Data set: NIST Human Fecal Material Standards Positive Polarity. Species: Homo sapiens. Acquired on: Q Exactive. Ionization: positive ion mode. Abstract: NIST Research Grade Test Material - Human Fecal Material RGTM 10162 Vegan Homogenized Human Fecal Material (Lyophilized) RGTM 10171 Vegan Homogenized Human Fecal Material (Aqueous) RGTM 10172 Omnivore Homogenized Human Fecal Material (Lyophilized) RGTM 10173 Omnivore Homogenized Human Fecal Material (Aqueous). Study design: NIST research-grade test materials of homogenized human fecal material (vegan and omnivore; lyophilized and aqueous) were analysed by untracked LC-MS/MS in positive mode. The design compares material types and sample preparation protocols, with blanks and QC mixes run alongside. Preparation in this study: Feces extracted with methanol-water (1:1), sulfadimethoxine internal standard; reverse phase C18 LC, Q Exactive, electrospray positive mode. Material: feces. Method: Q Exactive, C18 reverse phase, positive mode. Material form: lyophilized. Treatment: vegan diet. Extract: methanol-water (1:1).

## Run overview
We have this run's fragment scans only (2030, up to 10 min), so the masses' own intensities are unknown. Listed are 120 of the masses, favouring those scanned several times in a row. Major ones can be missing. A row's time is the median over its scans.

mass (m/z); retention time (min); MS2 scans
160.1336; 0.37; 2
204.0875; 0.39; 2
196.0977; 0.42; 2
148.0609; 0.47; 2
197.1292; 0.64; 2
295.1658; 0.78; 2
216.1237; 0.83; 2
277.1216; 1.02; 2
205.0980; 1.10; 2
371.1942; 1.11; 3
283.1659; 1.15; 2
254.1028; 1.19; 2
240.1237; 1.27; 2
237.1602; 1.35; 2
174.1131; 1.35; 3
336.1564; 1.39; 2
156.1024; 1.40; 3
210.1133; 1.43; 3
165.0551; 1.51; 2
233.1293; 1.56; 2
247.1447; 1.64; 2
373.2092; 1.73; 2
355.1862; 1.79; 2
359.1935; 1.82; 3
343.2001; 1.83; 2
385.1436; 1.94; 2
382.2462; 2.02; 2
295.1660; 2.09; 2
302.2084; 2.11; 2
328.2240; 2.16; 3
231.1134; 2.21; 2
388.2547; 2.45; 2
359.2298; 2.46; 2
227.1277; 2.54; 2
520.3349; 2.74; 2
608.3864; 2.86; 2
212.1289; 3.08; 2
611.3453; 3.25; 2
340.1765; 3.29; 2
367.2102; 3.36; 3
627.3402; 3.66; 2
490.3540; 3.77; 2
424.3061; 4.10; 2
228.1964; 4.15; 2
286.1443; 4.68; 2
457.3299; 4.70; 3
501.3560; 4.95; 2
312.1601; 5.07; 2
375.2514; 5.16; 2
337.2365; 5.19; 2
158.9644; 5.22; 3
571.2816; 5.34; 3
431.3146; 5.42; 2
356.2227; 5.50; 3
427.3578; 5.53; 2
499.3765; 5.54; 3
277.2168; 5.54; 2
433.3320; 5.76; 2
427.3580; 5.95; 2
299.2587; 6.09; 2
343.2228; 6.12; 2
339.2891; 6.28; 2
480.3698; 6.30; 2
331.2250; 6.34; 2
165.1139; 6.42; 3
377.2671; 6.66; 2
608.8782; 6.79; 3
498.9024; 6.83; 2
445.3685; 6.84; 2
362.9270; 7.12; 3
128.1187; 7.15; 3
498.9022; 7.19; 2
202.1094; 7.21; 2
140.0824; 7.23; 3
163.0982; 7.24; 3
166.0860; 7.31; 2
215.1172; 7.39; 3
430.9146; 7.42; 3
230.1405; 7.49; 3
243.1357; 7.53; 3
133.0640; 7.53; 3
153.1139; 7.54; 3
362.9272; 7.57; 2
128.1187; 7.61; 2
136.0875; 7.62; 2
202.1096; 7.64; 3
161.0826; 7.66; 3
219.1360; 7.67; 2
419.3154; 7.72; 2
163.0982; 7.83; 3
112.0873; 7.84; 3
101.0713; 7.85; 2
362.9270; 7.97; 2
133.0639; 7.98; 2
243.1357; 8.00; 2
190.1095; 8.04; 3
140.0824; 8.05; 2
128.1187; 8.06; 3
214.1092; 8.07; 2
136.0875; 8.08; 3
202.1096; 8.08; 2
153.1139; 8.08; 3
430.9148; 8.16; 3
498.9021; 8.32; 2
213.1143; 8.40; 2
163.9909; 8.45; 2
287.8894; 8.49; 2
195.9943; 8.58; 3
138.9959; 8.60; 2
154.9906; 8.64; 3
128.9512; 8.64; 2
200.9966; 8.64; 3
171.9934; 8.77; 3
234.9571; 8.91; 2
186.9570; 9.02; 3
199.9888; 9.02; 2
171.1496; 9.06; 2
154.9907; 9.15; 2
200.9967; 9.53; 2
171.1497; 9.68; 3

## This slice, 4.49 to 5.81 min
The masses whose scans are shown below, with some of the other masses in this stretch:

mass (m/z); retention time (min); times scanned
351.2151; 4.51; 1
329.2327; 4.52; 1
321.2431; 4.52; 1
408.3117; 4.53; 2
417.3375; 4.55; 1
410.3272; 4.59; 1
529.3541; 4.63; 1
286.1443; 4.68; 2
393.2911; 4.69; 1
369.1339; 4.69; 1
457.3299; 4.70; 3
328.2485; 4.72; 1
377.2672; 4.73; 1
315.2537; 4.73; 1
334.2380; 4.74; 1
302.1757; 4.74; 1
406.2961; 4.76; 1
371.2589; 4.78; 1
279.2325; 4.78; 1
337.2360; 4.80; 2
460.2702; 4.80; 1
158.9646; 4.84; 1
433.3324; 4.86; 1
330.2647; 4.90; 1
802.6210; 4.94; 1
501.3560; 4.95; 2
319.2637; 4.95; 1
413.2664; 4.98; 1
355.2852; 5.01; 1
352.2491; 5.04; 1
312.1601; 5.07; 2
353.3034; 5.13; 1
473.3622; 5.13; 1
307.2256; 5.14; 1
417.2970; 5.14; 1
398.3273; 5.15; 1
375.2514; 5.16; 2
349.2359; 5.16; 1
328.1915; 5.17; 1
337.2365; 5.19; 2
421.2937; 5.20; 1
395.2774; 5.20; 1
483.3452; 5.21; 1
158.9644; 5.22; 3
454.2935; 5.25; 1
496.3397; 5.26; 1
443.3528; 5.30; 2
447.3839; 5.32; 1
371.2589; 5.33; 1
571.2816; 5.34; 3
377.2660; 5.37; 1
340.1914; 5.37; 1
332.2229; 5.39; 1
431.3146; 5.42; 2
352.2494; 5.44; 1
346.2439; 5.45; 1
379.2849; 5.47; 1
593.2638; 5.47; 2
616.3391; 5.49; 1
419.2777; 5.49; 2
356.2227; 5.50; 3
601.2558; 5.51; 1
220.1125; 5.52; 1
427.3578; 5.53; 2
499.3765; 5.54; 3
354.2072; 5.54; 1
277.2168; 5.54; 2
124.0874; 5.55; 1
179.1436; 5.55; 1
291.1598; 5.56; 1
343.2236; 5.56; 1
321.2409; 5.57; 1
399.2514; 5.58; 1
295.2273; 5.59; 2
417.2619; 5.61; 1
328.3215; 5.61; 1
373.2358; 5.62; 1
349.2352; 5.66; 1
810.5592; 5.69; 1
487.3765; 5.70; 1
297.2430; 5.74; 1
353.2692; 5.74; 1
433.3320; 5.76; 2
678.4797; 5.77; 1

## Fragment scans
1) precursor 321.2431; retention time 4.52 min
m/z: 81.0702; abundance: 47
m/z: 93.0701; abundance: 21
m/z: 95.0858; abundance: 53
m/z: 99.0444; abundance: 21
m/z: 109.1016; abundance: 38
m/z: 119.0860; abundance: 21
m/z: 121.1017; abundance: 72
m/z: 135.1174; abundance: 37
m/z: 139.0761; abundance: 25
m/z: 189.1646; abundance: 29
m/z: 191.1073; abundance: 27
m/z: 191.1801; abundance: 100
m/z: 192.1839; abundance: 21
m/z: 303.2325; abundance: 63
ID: Ion C20H33O3+, likely [M+H]+ of C20H32O3; structure open.
Peaks:
  81.0702: C6H9+
  93.0701: C7H9+
  95.0858: C7H11+
  99.0444: C5H7O2+
  109.1016: C8H13+
  119.0860: C9H11+
  121.1017: C9H13+
  135.1174: C10H15+
  139.0761: C8H11O2+
  189.1646: C14H21+
  191.1073: C12H15O2+
  191.1801: C14H23+
  303.2325: C20H31O2+ loss of H2O

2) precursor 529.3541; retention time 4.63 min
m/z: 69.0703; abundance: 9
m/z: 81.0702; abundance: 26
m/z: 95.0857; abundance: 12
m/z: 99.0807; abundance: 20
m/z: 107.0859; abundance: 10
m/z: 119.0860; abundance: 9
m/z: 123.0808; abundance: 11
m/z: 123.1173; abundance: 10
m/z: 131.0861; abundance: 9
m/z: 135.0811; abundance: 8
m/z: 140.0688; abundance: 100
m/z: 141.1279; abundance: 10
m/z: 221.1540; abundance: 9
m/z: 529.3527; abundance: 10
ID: By mass alone: 141.1279 C9H17O+, 135.0811 C9H11O+, 131.0861 C10H11+, 123.1173 C9H15+, 123.0808 C8H11O+, 119.0860 C9H11+, 107.0859 C8H11+, 99.0807 C6H11O+, 95.0857 C7H11+, 81.0702 C6H9+, 69.0703 C5H9+.

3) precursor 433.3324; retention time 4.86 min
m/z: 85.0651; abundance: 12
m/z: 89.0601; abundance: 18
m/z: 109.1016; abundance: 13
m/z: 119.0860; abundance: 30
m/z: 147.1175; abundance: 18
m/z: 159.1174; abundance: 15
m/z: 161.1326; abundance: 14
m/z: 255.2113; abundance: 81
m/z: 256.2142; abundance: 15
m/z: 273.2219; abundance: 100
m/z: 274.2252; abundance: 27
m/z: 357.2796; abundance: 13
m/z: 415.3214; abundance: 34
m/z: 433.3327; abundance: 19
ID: Tentatively Barbourgenin, CC1C2C(CC3C4CCC5CC(O)CCC5(C)C4CCC32C)OC12CCC(CO)CO2 or a related isomer (C27H44O4, [M+H]+).
Peaks:
  85.0651: C5H9O+
  109.1016: C8H13+
  119.0860: C9H11+
  147.1175: C11H15+
  159.1174: C12H15+
  161.1326: C12H17+
  255.2113: C19H27+
  273.2219: C19H29O+
  357.2796: C24H37O2+ loss of C3H8O2
  415.3214: C27H43O3+ loss of H2O
  433.3327: C27H45O4+ (precursor)

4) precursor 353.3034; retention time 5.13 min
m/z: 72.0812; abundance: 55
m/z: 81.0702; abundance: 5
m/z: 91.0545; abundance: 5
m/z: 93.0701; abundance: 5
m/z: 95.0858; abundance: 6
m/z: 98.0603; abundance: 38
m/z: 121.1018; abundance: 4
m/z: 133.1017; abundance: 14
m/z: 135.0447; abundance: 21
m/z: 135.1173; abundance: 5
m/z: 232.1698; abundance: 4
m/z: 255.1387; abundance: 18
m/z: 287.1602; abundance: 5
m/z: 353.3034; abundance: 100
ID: By mass alone: 135.1173 C10H15+, 133.1017 C10H13+, 121.1018 C9H13+, 98.0603 C5H8NO+, 95.0858 C7H11+, 93.0701 C7H9+, 91.0545 C7H7+, 81.0702 C6H9+, 72.0812 C4H10N+.

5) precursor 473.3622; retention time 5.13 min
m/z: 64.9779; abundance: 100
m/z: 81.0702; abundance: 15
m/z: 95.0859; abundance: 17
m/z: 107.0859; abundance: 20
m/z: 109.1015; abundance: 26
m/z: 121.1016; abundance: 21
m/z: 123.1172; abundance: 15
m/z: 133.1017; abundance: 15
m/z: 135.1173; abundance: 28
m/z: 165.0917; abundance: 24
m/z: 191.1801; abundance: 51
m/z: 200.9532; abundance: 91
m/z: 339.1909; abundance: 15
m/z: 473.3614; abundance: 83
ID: By mass alone: 165.0917 C10H13O2+, 135.1173 C10H15+, 133.1017 C10H13+, 123.1172 C9H15+, 121.1016 C9H13+, 109.1015 C8H13+, 107.0859 C8H11+, 95.0859 C7H11+, 81.0702 C6H9+.

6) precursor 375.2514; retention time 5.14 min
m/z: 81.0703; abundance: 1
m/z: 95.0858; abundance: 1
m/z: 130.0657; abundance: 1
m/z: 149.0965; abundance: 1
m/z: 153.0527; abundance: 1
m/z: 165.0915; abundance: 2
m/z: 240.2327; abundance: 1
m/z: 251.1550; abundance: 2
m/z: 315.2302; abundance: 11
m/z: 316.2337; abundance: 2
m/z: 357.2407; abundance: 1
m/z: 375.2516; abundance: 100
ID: Ion C21H36NaO4+, likely [M+Na]+ of C21H36O4; structure open.
Peaks:
  81.0703: C6H9+
  95.0858: C7H11+
  149.0965: C10H13O+
  153.0527: C6H10NaO3+
  165.0915: C10H13O2+
  315.2302: C19H32NaO2+ loss of C2H4O2
  357.2407: C21H34NaO3+ loss of H2O
  375.2516: C21H36NaO4+ (precursor)

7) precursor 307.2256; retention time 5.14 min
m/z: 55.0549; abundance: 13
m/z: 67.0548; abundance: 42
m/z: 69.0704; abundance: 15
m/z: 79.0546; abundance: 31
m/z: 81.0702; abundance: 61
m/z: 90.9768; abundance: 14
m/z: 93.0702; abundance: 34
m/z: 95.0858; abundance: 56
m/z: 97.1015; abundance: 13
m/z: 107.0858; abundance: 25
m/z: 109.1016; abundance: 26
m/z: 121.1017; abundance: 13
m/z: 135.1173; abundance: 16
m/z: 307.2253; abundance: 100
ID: By mass alone: 135.1173 C10H15+, 121.1017 C9H13+, 109.1016 C8H13+, 107.0858 C8H11+, 97.1015 C7H13+, 95.0858 C7H11+, 93.0702 C7H9+, 81.0702 C6H9+, 79.0546 C6H7+, 69.0704 C5H9+, 67.0548 C5H7+, 55.0549 C4H7+.

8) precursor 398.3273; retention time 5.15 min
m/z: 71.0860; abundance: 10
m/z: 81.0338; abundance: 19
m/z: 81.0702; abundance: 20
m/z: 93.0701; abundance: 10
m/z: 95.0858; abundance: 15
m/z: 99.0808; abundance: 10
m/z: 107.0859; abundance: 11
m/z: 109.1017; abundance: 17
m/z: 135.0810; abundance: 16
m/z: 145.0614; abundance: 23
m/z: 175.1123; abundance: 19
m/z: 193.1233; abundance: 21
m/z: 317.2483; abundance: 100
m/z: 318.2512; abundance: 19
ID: Ion formula probably C23H44NO4+.
Peaks:
  71.0860: C5H11+
  81.0338: C5H5O+
  81.0702: C6H9+
  93.0701: C7H9+
  95.0858: C7H11+
  99.0808: C6H11O+
  107.0859: C8H11+
  109.1017: C8H13+
  135.0810: C9H11O+
  175.1123: C12H15O+
  193.1233: C12H17O2+
  317.2483: C21H33O2+

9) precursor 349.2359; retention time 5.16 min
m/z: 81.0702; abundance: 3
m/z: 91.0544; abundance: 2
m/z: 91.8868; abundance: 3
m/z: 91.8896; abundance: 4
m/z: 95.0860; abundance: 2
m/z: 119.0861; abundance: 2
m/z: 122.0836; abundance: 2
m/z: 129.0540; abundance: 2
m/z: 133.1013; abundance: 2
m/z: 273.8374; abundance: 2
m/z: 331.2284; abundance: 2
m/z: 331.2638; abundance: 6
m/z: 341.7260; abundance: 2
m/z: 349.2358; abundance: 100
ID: The ion is C19H34NaO4+. This ion alone may not settle the call.

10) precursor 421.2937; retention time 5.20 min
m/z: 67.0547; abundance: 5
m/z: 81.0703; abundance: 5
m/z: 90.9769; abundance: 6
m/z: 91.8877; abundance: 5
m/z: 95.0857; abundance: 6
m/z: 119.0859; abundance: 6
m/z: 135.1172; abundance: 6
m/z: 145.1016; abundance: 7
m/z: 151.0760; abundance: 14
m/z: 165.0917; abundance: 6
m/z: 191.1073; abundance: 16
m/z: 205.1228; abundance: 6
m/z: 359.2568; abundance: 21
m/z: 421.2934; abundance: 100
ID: By mass alone: 165.0917 C10H13O2+, 151.0760 C9H11O2+, 145.1016 C11H13+, 135.1172 C10H15+, 119.0859 C9H11+, 95.0857 C7H11+, 81.0703 C6H9+, 67.0547 C5H7+.

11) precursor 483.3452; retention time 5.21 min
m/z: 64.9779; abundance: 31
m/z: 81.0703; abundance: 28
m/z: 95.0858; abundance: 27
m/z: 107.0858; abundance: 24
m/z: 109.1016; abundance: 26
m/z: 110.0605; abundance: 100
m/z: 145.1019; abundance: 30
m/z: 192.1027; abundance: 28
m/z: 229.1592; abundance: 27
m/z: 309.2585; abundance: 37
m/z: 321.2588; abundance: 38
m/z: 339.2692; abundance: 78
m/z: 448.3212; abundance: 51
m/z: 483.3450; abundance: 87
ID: Ion C29H48NaO4+, likely [M+Na]+ of C29H48O4; structure open. Likely class: Prenol lipids. This ion alone may not settle the call.
Peaks:
  81.0703: C6H9+
  95.0858: C7H11+
  107.0858: C8H11+
  109.1016: C8H13+
  145.1019: C11H13+
  229.1592: C16H21O+
  309.2585: C23H33+
  339.2692: C24H35O+
  483.3450: C29H48NaO4+ (precursor)

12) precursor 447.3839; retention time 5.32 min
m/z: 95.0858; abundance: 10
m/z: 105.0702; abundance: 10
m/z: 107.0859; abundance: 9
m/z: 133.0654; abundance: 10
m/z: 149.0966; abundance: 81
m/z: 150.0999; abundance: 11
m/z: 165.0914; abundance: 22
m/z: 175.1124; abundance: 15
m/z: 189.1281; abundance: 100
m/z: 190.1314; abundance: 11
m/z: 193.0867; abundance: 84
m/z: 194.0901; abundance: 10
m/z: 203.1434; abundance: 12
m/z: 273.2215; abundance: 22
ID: Tentative formulas, best first: C29H51O3+ 0.85. If C29H51O3+: peaks explained: 273.2215 C19H29O+, 203.1434 C14H19O+, 193.0867 C11H13O3+, 189.1281 C13H17O+, 175.1124 C12H15O+, 165.0914 C10H13O2+, 149.0966 C10H13O+, 133.0654 C9H9O+, 107.0859 C8H11+, 105.0702 C8H9+, 95.0858 C7H11+.

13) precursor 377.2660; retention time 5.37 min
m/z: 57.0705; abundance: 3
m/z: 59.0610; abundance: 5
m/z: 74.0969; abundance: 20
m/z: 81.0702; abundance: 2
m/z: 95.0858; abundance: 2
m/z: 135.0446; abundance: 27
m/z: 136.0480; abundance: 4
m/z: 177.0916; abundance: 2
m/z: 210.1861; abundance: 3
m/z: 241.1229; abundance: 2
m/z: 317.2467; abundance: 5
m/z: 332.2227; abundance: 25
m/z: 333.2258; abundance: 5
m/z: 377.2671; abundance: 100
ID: Ion formula probably C21H38NaO4+. This scan alone may not settle the call.

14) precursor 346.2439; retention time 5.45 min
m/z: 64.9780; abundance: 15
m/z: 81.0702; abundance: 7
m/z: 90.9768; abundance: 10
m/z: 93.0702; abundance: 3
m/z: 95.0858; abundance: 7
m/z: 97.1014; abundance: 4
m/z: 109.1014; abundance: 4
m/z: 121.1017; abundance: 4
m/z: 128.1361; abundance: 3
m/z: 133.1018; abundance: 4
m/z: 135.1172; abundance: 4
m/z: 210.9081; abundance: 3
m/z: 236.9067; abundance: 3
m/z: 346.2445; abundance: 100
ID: By mass alone: 135.1172 C10H15+, 133.1018 C10H13+, 121.1017 C9H13+, 109.1014 C8H13+, 97.1014 C7H13+, 95.0858 C7H11+, 93.0702 C7H9+, 81.0702 C6H9+.

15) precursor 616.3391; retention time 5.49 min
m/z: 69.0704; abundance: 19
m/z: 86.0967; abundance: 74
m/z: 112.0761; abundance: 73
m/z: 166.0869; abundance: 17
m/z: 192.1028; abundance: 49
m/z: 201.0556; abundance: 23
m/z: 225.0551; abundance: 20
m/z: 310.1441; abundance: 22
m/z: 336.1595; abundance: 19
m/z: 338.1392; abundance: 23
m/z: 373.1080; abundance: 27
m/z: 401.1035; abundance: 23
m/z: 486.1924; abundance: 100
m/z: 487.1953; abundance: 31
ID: Tentative formulas, best first: C36H46N3O6+ 0.23. By mass alone: 166.0869 C9H12NO2+, 112.0761 C6H10NO+, 86.0967 C5H12N+, 69.0704 C5H9+. Possible markers: 86.0967 (leucine or isoleucine immonium).

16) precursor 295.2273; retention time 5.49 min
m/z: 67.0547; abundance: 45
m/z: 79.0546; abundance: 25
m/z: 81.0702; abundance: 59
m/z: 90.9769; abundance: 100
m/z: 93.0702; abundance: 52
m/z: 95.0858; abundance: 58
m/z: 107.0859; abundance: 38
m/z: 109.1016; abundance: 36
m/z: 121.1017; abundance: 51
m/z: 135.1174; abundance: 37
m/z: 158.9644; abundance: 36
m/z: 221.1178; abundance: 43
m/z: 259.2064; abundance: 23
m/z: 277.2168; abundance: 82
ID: Ion C18H31O3+, likely [M+H]+ of C18H30O3; structure open.
Peaks:
  67.0547: C5H7+
  79.0546: C6H7+
  81.0702: C6H9+
  93.0702: C7H9+
  95.0858: C7H11+
  107.0859: C8H11+
  109.1016: C8H13+
  121.1017: C9H13+
  135.1174: C10H15+
  259.2064: C18H27O+ loss of 2 H2O
  277.2168: C18H29O2+ loss of H2O

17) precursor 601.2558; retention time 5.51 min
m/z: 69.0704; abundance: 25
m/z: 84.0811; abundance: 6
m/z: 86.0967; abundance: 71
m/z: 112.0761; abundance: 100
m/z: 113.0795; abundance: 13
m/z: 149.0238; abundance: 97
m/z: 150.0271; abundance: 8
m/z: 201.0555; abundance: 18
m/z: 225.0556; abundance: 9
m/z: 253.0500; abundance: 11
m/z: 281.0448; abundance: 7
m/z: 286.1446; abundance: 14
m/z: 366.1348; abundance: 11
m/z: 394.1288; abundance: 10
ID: Ion C34H37N2O8+, likely [M+H]+ of C34H36N2O8; structure open.
Peaks:
  69.0704: C5H9+
  84.0811: C5H10N+
  86.0967: C5H12N+
  112.0761: C6H10NO+
  149.0238: C8H5O3+
  201.0555: C12H9O3+
  225.0556: C14H9O3+
  253.0500: C15H9O4+
  281.0448: C16H9O5+
  286.1446: C17H20NO3+
  366.1348: C21H20NO5+
  394.1288: C22H20NO6+

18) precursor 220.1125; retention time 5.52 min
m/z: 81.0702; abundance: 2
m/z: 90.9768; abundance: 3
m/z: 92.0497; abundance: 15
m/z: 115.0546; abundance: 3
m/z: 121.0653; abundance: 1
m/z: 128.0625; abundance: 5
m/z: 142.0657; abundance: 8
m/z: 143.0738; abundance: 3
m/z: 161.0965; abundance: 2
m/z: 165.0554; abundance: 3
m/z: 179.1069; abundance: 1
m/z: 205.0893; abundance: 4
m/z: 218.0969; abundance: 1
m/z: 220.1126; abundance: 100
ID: Tentatively N-Phenyl-1-naphthylamine, c1ccc(Nc2cccc3ccccc23)cc1 (C16H13N, [M+H]+).
Candidates for C16H13N [M+H]+, with the chance of each:
  N-Phenyl-1-naphthylamine, c1ccc(Nc2cccc3ccccc23)cc1: 51%
  N-phenyl-3H-naphthalen-2-imine, C1=c2ccccc2=CC(=Nc2ccccc2)C1: 22%
  not listed: 27%
Peaks:
  81.0702: C6H9+
  92.0497: C6H6N+
  115.0546: C9H7+
  128.0625: C10H8+•
  142.0657: C10H8N+ loss of C6H6
  143.0738: C10H9N+•
  205.0893: C15H11N+•
  220.1126: C16H14N+ (precursor)

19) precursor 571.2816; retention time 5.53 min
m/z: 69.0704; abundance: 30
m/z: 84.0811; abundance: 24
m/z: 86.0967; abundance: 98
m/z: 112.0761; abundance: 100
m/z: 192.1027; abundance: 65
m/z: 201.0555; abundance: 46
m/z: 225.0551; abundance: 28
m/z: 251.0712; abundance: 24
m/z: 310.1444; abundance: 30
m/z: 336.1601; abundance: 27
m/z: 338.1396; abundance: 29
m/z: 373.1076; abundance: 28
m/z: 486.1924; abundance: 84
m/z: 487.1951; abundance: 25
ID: Ion C34H39N2O6+, likely [M+H]+ of C34H38N2O6; structure open.
Candidates for C34H38N2O6 [M+H]+, with the chance of each:
  O=C(C1C=CC(c2ccc3c(c2)OCO3)C(C=Cc2ccc3c(c2)OCO3)C1C(=O)N1CCCCC1)N1CCCCC1: 14%
  O=C(C1C=CC(c2ccc3c(c2)OCO3)C(C(=O)N2CCCCC2)C1C=Cc1ccc2c(c1)OCO2)N1CCCCC1: 5%
  O=C(C=CC1C(C(=O)N2CCCCC2)C(C=Cc2ccc3c(c2)OCO3)C1c1ccc2c(c1)OCO2)N1CCCCC1: 3%
  O=C(C=CC1C(C(=O)N2CCCCC2)C=CC(c2ccc3c(c2)OCO3)C1c1ccc2c(c1)OCO2)N1CCCCC1: 3%
  not listed: 75%
Peaks:
  69.0704: C5H9+
  84.0811: C5H10N+
  86.0967: C5H12N+
  112.0761: C6H10NO+
  192.1027: C11H14NO2+
  201.0555: C12H9O3+
  225.0551: C14H9O3+
  251.0712: C16H11O3+
  310.1444: C19H20NO3+
  336.1601: C21H22NO3+
  338.1396: C20H20NO4+
  373.1076: C23H17O5+
  486.1924: C29H28NO6+ loss of C5H11N

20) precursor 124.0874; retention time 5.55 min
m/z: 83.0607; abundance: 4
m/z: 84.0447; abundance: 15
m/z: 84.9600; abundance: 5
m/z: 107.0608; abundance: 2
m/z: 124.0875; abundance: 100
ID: Ion formula probably C6H10N3+.

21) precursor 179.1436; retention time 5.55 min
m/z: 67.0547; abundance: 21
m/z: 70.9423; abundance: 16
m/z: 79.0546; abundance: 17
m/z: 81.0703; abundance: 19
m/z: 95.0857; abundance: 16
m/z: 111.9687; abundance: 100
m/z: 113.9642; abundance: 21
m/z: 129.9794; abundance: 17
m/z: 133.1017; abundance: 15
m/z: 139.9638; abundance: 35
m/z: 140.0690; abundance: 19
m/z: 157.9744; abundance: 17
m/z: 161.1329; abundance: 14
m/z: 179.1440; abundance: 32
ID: The ion is C12H19O+. Some main peaks are unassigned, so the spectrum may be mixed.

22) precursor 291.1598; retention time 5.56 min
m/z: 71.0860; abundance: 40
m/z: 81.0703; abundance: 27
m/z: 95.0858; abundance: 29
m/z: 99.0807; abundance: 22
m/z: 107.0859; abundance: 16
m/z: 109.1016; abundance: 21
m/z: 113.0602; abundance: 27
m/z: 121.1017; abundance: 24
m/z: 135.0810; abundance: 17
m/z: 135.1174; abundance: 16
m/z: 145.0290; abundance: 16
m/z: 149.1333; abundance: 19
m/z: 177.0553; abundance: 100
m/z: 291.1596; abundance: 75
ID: Tentatively 3-hydroxy-1-(4-hydroxy-3-methoxyphenyl)deca-1,3-dien-5-one, CCCCCC(=O)C=C(O)C=Cc1ccc(O)c(OC)c1 (C17H22O4, [M+H]+).
Candidates for C17H22O4 [M+H]+, with the chance of each:
  3-hydroxy-1-(4-hydroxy-3-methoxyphenyl)deca-1,3-dien-5-one, CCCCCC(=O)C=C(O)C=Cc1ccc(O)c(OC)c1: 50%
  CCCCCC(=O)C=C(O)C=Cc1ccc(O)c(CO)c1: 4%
  not listed: 46%
Peaks:
  71.0860: C5H11+
  81.0703: C6H9+
  95.0858: C7H11+
  99.0807: C6H11O+
  107.0859: C8H11+
  109.1016: C8H13+
  113.0602: C6H9O2+
  121.1017: C9H13+
  135.0810: C9H11O+
  135.1174: C10H15+
  145.0290: C9H5O2+
  149.1333: C11H17+
  177.0553: C10H9O3+
  291.1596: C17H23O4+ (precursor)

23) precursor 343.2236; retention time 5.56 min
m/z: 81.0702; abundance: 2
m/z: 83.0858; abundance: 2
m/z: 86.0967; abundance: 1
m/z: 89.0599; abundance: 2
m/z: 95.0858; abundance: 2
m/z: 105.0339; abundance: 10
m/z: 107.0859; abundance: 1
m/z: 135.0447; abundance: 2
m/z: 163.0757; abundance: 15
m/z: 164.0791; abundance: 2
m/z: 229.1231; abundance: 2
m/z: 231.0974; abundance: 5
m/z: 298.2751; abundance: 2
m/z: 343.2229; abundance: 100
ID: By mass alone: 107.0859 C8H11+, 95.0858 C7H11+, 89.0599 C4H9O2+, 86.0967 C5H12N+, 83.0858 C6H11+, 81.0702 C6H9+.

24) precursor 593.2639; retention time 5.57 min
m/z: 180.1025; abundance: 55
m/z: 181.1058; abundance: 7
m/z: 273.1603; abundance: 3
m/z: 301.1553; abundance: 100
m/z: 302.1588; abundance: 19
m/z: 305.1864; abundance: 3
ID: Ion formula probably C34H38N2NaO6+.
Candidates, with the chance of each:
  Piperine, O=C(C=CC=Cc1ccc2c(c1)OCO2)N1CCCCC1 as [2M+Na]+: 18%
  Pipercyclobutanamide A(rel), O=C(C=CC1C(C=Cc2ccc3c(c2)OCO3)C(C(=O)N2CCCCC2)C1c1ccc2c(c1)OCO2)N1CCCCC1 as [M+Na]+: 3%
  not listed: 79%
Peaks:
  180.1025: C10H14NO2+
  301.1553: C17H21N2O3+

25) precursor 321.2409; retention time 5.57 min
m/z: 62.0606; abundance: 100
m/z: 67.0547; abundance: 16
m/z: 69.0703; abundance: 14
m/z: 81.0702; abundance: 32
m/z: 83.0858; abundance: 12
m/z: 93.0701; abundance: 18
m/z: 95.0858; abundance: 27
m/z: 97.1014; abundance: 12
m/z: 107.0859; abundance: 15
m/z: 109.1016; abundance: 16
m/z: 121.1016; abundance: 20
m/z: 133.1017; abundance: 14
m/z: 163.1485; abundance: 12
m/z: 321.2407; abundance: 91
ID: The ion is C18H34NaO3+.
Candidates for C18H34O3 [M+Na]+, with the chance of each:
  FA 18:1+1O, CCCCCCCCC1OC1CCCCCCCC(=O)O: 28%
  not listed: 72%
Peaks:
  67.0547: C5H7+
  69.0703: C5H9+
  81.0702: C6H9+
  83.0858: C6H11+
  93.0701: C7H9+
  95.0858: C7H11+
  97.1014: C7H13+
  107.0859: C8H11+
  109.1016: C8H13+
  121.1016: C9H13+
  133.1017: C10H13+
  163.1485: C12H19+
  321.2407: C18H34NaO3+ (precursor)

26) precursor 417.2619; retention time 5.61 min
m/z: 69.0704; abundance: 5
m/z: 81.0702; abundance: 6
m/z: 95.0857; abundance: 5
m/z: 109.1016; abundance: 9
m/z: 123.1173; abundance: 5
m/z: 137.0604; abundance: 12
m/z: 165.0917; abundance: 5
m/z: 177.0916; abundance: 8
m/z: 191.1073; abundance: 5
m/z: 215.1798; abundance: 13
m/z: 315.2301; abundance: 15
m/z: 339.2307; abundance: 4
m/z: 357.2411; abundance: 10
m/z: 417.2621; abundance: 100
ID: Ion formula probably C23H38NaO5+.
Peaks:
  69.0704: C5H9+
  81.0702: C6H9+
  95.0857: C7H11+
  109.1016: C8H13+
  123.1173: C9H15+
  137.0604: C8H9O2+
  165.0917: C10H13O2+
  177.0916: C11H13O2+
  191.1073: C12H15O2+
  215.1798: C16H23+
  315.2301: C19H32NaO2+
  339.2307: C21H32NaO2+ loss of C2H6O3
  357.2411: C21H34NaO3+ loss of C2H4O2
  417.2621: C23H38NaO5+ (precursor)

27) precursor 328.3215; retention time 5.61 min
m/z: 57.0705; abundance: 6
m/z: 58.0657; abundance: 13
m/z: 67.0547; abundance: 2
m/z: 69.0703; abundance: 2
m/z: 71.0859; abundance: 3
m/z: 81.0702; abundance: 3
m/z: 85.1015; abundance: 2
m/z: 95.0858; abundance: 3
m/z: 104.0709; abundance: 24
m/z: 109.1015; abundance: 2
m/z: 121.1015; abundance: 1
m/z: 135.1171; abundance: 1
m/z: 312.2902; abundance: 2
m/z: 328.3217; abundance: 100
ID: Likely carboxymethyl-hexadecyl-dimethylazanium, CCCCCCCCCCCCCCCC[N+](C)(C)CC(=O)[O-] or a close isomer (C20H41NO2, [M+H]+).
Peaks:
  57.0705: C4H9+
  58.0657: C3H8N+
  67.0547: C5H7+
  69.0703: C5H9+
  71.0859: C5H11+
  81.0702: C6H9+
  85.1015: C6H13+
  95.0858: C7H11+
  104.0709: C4H10NO2+
  109.1015: C8H13+
  121.1015: C9H13+
  135.1171: C10H15+
  312.2902: C19H38NO2+ loss of CH4
  328.3217: C20H42NO2+ (precursor)

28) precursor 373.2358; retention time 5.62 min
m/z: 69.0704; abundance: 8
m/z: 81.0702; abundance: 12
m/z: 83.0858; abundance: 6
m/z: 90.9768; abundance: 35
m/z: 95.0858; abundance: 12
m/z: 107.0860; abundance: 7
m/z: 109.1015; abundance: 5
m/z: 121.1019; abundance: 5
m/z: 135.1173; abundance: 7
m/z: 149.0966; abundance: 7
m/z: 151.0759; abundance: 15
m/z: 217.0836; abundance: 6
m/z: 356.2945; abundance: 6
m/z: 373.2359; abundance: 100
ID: The ion is C21H34NaO4+. This ion alone may not settle the call.
Peaks:
  69.0704: C5H9+
  81.0702: C6H9+
  83.0858: C6H11+
  95.0858: C7H11+
  107.0860: C8H11+
  109.1015: C8H13+
  121.1019: C9H13+
  135.1173: C10H15+
  149.0966: C10H13O+
  151.0759: C9H11O2+
  217.0836: C11H14NaO3+
  373.2359: C21H34NaO4+ (precursor)

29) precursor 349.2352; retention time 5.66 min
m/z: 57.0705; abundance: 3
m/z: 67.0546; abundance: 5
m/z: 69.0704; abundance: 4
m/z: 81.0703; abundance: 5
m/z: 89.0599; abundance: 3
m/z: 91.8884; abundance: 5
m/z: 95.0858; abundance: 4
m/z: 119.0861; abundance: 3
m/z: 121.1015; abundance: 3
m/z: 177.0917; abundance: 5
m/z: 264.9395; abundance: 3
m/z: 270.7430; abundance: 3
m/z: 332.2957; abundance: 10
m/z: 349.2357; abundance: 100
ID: Ion formula probably C19H34NaO4+. Possibly formed in the source.
Peaks:
  57.0705: C4H9+
  67.0546: C5H7+
  69.0704: C5H9+
  81.0703: C6H9+
  95.0858: C7H11+
  119.0861: C9H11+
  121.1015: C9H13+
  177.0917: C11H13O2+
  349.2357: C19H34NaO4+ (precursor)

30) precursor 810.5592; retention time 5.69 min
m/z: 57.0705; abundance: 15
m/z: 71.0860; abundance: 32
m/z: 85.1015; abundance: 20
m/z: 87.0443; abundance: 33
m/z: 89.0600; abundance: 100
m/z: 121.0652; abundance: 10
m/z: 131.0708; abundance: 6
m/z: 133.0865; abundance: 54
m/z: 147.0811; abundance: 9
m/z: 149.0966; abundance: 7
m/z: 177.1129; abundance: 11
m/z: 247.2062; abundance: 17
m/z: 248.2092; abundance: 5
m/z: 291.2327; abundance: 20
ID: Tentatively CCCCCCCCCc1ccc(OCCOCCOCCOCCOCCOCCOCCOCCOCCOCCOCCOCCOCCO)cc1 or a related isomer (C41H76O14, [M+NH4]+).
Candidates for C41H76O14 [M+NH4]+, with the chance of each:
  CCCCCCCCCc1ccc(OCCOCCOCCOCCOCCOCCOCCOCCOCCOCCOCCOCCOCCO)cc1: 23%
  CCCCCCC(C)(C)c1ccc(OCCOCCOCCOCCOCCOCCOCCOCCOCCOCCOCCOCCOCCO)cc1: 5%
  CCC(C)CCC(CC)c1ccc(OCCOCCOCCOCCOCCOCCOCCOCCOCCOCCOCCOCCOCCO)cc1: 5%
  CCCCCC(C)(CC)c1ccc(OCCOCCOCCOCCOCCOCCOCCOCCOCCOCCOCCOCCOCCO)cc1: 3%
  not listed: 64%
Peaks:
  57.0705: C4H9+
  71.0860: C5H11+
  85.1015: C6H13+
  87.0443: C4H7O2+
  89.0600: C4H9O2+
  121.0652: C8H9O+
  131.0708: C6H11O3+
  133.0865: C6H13O3+
  147.0811: C10H11O+
  149.0966: C10H13O+
  177.1129: C8H17O4+
  247.2062: C17H27O+
  291.2327: C19H31O2+

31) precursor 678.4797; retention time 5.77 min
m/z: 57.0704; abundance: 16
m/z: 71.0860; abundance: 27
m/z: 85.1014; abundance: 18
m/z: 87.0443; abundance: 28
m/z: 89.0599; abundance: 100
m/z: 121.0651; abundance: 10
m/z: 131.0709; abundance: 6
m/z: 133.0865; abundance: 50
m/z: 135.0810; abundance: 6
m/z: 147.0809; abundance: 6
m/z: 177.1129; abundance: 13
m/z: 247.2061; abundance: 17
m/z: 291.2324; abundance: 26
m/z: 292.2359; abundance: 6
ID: Ion C35H68NO11+, likely [M+NH4]+ of C35H64O11; structure open.
Candidates for C35H64O11 [M+NH4]+, with the chance of each:
  CCCCCCCCCc1ccc(OCCOCCOCCOCCOCCOCCOCCOCCOCCOCCO)cc1: 29%
  CCCCCCC(C)(C)c1ccc(OCCOCCOCCOCCOCCOCCOCCOCCOCCOCCO)cc1: 14%
  CC(C)C(C)CC(C)(C)c1ccc(OCCOCCOCCOCCOCCOCCOCCOCCOCCOCCO)cc1: 6%
  CC(C)CCCCCCc1ccc(OCCOCCOCCOCCOCCOCCOCCOCCOCCOCCO)cc1: 3%
  not listed: 48%
Peaks:
  57.0704: C4H9+
  71.0860: C5H11+
  85.1014: C6H13+
  87.0443: C4H7O2+
  89.0599: C4H9O2+
  121.0651: C8H9O+
  131.0709: C6H11O3+
  133.0865: C6H13O3+
  135.0810: C9H11O+
  147.0809: C10H11O+
  177.1129: C8H17O4+
  247.2061: C17H27O+
  291.2324: C19H31O2+

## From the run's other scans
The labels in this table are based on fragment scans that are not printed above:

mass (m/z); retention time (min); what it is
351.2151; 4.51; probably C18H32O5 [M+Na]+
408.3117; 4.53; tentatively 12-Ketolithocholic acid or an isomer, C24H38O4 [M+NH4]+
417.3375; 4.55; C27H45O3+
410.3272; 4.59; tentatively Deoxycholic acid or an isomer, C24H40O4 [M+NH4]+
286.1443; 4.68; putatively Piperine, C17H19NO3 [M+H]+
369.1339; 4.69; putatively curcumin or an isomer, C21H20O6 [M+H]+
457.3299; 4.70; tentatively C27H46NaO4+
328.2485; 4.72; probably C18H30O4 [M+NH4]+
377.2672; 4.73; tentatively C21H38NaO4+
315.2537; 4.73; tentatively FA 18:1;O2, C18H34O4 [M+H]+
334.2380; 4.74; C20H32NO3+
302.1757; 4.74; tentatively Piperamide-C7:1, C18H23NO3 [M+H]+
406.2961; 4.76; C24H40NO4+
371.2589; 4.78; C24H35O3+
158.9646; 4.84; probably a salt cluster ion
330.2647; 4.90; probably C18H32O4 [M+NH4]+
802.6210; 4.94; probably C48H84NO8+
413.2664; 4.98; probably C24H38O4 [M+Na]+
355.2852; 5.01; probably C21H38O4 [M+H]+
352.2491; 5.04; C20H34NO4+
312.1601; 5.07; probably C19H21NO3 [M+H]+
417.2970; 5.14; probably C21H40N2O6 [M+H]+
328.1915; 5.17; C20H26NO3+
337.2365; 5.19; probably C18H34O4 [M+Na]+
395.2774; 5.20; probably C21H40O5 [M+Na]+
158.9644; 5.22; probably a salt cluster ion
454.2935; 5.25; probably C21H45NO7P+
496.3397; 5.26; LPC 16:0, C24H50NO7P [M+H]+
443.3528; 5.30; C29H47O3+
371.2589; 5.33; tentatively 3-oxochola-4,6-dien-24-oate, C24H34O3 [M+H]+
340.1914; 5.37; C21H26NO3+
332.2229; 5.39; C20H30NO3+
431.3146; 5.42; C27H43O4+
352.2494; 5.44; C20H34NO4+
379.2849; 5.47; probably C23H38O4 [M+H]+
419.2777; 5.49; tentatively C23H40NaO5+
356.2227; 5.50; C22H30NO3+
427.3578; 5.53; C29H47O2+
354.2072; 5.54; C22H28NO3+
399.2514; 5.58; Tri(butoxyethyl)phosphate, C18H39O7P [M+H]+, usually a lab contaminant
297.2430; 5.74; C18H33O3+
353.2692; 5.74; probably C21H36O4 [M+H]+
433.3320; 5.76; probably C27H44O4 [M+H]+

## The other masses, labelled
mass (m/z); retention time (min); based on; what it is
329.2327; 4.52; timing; probably [M+H]+ of the molecule that gives 351.2151 (C18H32O5)
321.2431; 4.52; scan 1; probably C20H32O3 [M+H]+
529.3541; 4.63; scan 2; not assigned
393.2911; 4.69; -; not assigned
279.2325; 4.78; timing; probably [M+H-2H2O]+ of the molecule that gives 315.2537 (tentatively FA 18:1;O2)
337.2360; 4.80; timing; probably [M+Na]+ of the molecule that gives 315.2537 (tentatively FA 18:1;O2)
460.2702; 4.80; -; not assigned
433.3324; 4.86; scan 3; tentatively Barbourgenin or an isomer, C27H44O4 [M+H]+
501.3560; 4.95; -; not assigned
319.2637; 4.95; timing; probably [M+H-2H2O]+ of the molecule that gives 355.2852 (C21H38O4)
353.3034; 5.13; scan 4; not assigned
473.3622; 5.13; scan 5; not assigned
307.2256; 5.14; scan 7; not assigned
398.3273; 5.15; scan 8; tentatively C23H44NO4+
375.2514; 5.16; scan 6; probably C21H36O4 [M+Na]+
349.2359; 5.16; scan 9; probably C19H34NaO4+
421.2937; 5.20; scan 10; not assigned
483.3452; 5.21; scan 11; probably C29H48O4 [M+Na]+
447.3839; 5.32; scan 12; not assigned
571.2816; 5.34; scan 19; probably C34H38N2O6 [M+H]+
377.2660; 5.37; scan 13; tentatively C21H38NaO4+
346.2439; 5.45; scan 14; not assigned
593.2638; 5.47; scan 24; tentatively C34H38N2NaO6+
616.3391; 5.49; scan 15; not assigned
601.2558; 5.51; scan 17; probably C34H36N2O8 [M+H]+
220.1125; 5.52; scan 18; tentatively N-Phenyl-1-naphthylamine, C16H13N [M+H]+, usually a lab contaminant
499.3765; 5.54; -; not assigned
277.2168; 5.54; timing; probably [M+H-H2O]+ of the molecule that gives 295.2273 (C18H30O3)
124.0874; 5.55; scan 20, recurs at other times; tentatively C6H10N3+ (perhaps background, or a peak's tail)
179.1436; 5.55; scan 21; probably C12H19O+ (the spectrum may be mixed)
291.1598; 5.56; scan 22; tentatively 3-hydroxy-1-(4-hydroxy-3-methoxyphenyl)deca-1,3-dien-5-one, C17H22O4 [M+H]+
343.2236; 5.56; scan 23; not assigned
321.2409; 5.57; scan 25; C18H34NaO3+
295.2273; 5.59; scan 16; probably C18H30O3 [M+H]+
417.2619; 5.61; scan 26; tentatively C23H38NaO5+
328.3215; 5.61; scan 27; likely carboxymethyl-hexadecyl-dimethylazanium or an isomer, C20H41NO2 [M+H]+, usually a lab contaminant
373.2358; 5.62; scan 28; probably C21H34NaO4+
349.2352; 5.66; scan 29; tentatively C19H34NaO4+
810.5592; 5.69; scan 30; tentatively CCCCCCCCCc1ccc(OCCOCCOCCOCCOCCOCCOCCOCCOCCOCCOCCOCCOCCO)cc1 or an isomer, C41H76O14 [M+NH4]+, usually a lab contaminant
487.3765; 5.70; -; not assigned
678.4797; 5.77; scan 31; probably C35H64O11 [M+NH4]+

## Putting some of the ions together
- At 4.51 min, 2 masses probably come from one molecule, C18H32O5: 351.2151 [M+Na]+ and 329.2327 [M+H]+.
- At 4.73 min, 3 masses probably come from one molecule, tentatively FA 18:1;O2 (C18H34O4): 315.2537 [M+H]+, 337.2360 [M+Na]+ and 279.2325 [M+H-2H2O]+.
- At 5.01 min, 2 masses probably come from one molecule, C21H38O4: 355.2852 [M+H]+ and 319.2637 [M+H-2H2O]+.
- At 5.59 min, 2 masses probably come from one molecule, C18H30O3: 295.2273 [M+H]+ and 277.2168 [M+H-H2O]+.